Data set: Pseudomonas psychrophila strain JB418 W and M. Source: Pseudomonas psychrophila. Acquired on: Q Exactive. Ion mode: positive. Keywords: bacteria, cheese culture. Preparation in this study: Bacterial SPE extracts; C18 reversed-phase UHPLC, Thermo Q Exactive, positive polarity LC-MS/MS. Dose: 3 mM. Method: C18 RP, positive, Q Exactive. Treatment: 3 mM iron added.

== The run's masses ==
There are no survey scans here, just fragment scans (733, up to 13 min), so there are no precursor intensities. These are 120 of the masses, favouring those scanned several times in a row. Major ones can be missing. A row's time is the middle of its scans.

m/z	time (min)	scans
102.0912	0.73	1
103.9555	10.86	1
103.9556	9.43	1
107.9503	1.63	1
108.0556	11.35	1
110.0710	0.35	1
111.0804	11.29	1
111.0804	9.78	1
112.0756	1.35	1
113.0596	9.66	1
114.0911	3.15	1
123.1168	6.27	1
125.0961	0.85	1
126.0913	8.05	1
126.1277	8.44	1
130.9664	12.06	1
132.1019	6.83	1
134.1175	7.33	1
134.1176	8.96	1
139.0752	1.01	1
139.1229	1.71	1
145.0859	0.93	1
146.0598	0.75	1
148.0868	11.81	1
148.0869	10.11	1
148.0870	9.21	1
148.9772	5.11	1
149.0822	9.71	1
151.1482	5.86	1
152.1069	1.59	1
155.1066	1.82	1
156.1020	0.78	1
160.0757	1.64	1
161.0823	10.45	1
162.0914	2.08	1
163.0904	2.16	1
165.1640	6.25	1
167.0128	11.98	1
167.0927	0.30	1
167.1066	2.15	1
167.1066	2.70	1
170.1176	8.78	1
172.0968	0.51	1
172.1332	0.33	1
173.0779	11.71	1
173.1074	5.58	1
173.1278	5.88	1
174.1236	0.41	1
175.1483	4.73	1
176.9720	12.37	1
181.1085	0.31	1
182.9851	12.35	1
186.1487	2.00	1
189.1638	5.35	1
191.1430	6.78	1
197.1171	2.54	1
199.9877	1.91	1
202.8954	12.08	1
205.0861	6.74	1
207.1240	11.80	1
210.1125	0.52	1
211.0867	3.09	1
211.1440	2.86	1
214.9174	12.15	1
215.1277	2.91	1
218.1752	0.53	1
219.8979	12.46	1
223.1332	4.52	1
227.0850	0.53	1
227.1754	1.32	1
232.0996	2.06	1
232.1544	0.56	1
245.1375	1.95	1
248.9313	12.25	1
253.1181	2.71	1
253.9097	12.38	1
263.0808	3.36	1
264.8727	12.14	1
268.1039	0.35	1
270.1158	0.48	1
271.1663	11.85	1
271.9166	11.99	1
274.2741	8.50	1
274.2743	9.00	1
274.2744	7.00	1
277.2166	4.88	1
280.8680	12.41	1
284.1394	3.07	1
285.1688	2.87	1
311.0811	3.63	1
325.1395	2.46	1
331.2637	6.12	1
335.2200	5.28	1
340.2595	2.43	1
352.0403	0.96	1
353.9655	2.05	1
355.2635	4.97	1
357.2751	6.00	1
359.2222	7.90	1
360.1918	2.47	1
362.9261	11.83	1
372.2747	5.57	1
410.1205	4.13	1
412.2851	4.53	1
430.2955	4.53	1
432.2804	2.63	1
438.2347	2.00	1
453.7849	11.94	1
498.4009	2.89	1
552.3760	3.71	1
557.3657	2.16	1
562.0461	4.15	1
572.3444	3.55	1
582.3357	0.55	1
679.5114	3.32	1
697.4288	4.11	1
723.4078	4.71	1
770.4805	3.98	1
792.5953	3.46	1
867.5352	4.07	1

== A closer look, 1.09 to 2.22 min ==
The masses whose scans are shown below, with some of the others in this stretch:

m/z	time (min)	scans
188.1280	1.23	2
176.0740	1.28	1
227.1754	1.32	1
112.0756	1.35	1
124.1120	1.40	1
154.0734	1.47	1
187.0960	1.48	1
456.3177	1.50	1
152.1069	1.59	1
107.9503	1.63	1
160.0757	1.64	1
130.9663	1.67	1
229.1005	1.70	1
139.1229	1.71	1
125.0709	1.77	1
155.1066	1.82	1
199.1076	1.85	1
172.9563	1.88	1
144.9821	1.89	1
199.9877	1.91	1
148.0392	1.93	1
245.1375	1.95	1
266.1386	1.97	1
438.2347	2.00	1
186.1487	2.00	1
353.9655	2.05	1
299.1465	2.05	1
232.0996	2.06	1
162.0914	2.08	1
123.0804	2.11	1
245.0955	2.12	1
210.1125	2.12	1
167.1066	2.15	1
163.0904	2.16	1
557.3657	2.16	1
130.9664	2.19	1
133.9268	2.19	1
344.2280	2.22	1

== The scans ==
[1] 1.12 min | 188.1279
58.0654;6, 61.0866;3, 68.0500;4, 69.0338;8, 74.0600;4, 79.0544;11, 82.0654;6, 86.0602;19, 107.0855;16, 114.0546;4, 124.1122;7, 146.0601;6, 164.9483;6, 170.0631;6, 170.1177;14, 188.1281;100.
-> Composition C9H18NO3+; not identified further. (p = 0.99)

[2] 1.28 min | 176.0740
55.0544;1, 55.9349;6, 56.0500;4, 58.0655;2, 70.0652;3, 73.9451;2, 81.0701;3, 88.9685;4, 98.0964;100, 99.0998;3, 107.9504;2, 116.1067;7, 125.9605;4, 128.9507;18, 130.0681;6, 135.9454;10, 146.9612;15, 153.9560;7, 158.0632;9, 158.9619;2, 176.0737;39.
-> Composition C7H14NO2S+; not identified further. (p = 0.94)

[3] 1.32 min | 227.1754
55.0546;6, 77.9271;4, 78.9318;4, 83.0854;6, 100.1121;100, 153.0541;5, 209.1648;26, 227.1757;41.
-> Composition C12H23N2O2+; not identified further. (p = 1.00)

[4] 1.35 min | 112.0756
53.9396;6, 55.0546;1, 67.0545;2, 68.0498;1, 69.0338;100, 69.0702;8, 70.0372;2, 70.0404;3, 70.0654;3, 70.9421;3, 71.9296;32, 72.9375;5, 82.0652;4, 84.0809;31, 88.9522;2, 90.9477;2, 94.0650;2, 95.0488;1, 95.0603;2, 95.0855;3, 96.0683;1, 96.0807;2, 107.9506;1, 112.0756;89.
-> Composition C6H10NO+; not identified further. (p = 1.00)

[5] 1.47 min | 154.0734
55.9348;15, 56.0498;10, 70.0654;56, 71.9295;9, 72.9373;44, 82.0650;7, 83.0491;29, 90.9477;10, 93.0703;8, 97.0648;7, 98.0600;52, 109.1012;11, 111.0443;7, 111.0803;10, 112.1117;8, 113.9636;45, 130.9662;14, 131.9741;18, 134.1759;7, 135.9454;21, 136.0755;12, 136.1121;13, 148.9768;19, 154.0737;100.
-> Low-mass fragments fit 111.0443 C6H7O2+, 98.0600 C5H8NO+, 97.0648 C6H9O+, 83.0491 C5H7O+, 82.0650 C5H8N+.

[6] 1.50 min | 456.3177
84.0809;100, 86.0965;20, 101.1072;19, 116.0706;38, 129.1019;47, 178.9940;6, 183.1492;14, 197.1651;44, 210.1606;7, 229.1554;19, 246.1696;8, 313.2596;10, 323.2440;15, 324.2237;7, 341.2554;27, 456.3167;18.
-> Likely formula C22H41N5O5 ([M+H]+, ion C22H42N5O5+). (p = 0.96).
Ranked candidates for C22H41N5O5 [M+H]+: 9% CC(C)CC(NC(=O)C(NC(=O)C(N)CCCCN)C(C)C)C(=O)N1CCCC1C(=O)O (in silico) | 3% CCC(C)C(NC(=O)C(NC(=O)C(N)CCCCN)C(C)C)C(=O)N1CCCC1C(=O)O (in silico) | 88% something else

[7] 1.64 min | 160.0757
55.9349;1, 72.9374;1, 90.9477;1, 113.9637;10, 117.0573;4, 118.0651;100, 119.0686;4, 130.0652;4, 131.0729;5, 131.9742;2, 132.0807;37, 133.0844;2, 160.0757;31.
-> Losses from the precursor: CO to 132.0807, C2H2O to 118.0651. [M+H]+ of C10H9NO, probably Indole-3-acetaldehyde, O=CCc1c[nH]c2ccccc12. (p = 0.77).
Ranked candidates for C10H9NO [M+H]+: 77% Indole-3-acetaldehyde, O=CCc1c[nH]c2ccccc12 | 23% something else

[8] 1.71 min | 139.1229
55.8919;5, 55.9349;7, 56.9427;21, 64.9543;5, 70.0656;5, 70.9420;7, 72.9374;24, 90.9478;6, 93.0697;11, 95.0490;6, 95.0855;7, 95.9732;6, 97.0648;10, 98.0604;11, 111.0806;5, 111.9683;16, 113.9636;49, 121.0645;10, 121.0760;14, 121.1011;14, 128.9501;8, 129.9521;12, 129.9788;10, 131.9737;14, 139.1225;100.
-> Tentative composition C8H15N2+. This ion alone may not settle the call.

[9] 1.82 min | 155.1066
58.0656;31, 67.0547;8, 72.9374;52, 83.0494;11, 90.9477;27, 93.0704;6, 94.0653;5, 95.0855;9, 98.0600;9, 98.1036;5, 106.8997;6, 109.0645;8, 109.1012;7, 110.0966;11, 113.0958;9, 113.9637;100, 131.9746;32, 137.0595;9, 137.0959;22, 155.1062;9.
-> Losses from the precursor: H2O to 137.0959. Likely formula C9H14O2 ([M+H]+, ion C9H15O2+). Much of the strong signal is not assigned to this ion.

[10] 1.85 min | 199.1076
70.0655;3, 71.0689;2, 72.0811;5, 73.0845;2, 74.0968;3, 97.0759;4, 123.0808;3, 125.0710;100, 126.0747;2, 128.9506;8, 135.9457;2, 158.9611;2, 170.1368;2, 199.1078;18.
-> Fragment formulas: 125.0710 C6H9N2O+, 72.0811 C4H10N+. Likely formula C9H14N2O3 ([M+H]+, ion C9H15N2O3+). (p = 0.84)

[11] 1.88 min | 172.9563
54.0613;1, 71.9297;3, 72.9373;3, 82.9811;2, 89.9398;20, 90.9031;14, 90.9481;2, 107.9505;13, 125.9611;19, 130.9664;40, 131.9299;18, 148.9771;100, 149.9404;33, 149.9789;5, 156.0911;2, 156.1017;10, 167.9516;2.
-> Reads as inorganic or metal-containing ion. (p = 0.80)

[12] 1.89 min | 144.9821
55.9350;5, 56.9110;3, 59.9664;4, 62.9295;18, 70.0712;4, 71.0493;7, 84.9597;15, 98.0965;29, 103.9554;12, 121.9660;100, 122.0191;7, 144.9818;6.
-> Reads as inorganic or metal-containing ion. (p = 0.80)

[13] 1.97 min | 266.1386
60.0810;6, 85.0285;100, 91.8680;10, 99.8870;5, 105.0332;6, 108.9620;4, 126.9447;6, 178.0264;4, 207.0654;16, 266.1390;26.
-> Composition C14H20NO4+; not identified further. (p = 1.00)

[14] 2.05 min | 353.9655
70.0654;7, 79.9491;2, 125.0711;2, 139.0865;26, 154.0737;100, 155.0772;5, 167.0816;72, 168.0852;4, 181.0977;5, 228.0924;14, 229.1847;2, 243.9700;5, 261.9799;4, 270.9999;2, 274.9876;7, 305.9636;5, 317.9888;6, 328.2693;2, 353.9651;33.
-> Low-mass fragments fit 139.0865 C7H11N2O+, 70.0654 C4H8N+.

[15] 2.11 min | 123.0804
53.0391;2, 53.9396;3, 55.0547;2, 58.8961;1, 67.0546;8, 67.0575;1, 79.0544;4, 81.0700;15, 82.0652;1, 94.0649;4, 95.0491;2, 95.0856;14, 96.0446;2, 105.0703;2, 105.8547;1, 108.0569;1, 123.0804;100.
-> Fragments: 95.0856 C7H11+, 81.0700 C6H9+, 67.0546 C5H7+. Likely formula C8H10O ([M+H]+, ion C8H11O+). (p = 0.92).
Ranked candidates for C8H10O [M+H]+: 6% 3,4-Xylenol, Cc1ccc(O)cc1C | 4% 2-Methylbenzyl alcohol, Cc1ccccc1CO | 4% 2,4-dimethylphenol, Cc1ccc(O)c(C)c1 | 4% 4-Ethylphenol, CCc1ccc(O)cc1 | 4% 2,6-Xylenol, Cc1cccc(C)c1O | 78% something else

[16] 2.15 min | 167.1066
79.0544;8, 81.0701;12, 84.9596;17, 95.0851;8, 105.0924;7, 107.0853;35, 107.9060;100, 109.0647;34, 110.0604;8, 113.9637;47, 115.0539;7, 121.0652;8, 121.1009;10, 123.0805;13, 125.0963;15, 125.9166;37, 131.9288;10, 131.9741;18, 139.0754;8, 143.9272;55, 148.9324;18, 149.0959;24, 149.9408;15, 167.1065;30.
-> Losses from the precursor: H2O to 149.0959, C2H2O to 125.0963, C2H4O2 to 107.0853. Likely formula C10H14O2 ([M+H]+, ion C10H15O2+).

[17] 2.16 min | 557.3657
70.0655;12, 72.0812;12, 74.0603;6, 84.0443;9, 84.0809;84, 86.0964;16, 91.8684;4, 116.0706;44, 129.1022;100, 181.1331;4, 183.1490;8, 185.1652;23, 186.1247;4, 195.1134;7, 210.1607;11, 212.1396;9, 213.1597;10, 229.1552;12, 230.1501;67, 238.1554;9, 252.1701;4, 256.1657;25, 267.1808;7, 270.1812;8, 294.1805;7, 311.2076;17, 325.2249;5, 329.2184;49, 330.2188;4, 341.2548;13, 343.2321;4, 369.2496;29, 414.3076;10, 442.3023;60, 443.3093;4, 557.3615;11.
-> Peaks explained: 442.3023 C21H40N5O5+, 230.1501 C10H20N3O3+, 129.1022 C6H13N2O+, 84.0809 C5H10N+. Tentatively CCC(C)C(NC(=O)C(NC(=O)C(CCCCN)NC(=O)C(N)C(C)O)C(C)C)C(=O)N1CCCC1C(=O)O or a related isomer (C26H48N6O7, [M+H]+). (p = 0.51).
Ranked candidates for C26H48N6O7 [M+H]+: 14% CCC(C)C(NC(=O)C(NC(=O)C(CCCCN)NC(=O)C(N)C(C)O)C(C)C)C(=O)N1CCCC1C(=O)O | 86% something else

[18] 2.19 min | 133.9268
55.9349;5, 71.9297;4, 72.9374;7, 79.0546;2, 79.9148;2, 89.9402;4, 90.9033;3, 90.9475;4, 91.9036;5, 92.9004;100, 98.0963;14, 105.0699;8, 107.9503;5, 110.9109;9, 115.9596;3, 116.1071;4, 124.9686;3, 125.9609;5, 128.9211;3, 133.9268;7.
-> Reads as inorganic or metal-containing ion. (p = 0.80)

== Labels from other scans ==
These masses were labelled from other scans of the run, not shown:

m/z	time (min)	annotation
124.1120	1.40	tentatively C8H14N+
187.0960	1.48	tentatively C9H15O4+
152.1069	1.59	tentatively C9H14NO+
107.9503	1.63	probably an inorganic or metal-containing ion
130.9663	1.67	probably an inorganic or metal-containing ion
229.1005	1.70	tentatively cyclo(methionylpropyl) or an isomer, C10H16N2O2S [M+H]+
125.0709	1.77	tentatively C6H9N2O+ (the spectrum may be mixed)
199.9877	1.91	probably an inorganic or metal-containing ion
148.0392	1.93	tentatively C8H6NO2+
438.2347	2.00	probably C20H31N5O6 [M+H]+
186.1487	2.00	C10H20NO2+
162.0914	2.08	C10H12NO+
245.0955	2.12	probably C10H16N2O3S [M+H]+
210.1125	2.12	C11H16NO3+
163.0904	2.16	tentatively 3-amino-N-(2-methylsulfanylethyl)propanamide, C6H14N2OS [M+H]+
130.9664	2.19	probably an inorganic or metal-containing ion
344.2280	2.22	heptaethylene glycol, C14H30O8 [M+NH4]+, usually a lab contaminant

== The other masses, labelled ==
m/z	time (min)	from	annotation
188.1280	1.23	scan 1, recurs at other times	C9H18NO3+ (perhaps background, or a peak's tail)
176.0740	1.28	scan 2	C7H14NO2S+
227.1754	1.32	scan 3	C12H23N2O2+
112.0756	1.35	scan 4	C6H10NO+
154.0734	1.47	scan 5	unassigned
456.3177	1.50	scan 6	probably C22H41N5O5 [M+H]+
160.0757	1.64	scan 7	likely Indole-3-acetaldehyde, C10H9NO [M+H]+
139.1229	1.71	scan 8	tentatively C8H15N2+
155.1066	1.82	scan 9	probably C9H14O2 [M+H]+ (the spectrum may be mixed)
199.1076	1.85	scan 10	probably C9H14N2O3 [M+H]+
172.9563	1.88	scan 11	probably an inorganic or metal-containing ion
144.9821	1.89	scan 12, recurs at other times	probably an inorganic or metal-containing ion (perhaps background, or a peak's tail)
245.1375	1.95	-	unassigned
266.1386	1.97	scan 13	C14H20NO4+
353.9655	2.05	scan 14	unassigned
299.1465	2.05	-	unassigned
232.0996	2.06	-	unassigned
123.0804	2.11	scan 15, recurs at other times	probably C8H10O [M+H]+ (perhaps background, or a peak's tail)
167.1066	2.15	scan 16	probably C10H14O2 [M+H]+
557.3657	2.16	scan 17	tentatively CCC(C)C(NC(=O)C(NC(=O)C(CCCCN)NC(=O)C(N)C(C)O)C(C)C)C(=O)N1CCCC1C(=O)O or an isomer, C26H48N6O7 [M+H]+
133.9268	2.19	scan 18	probably an inorganic or metal-containing ion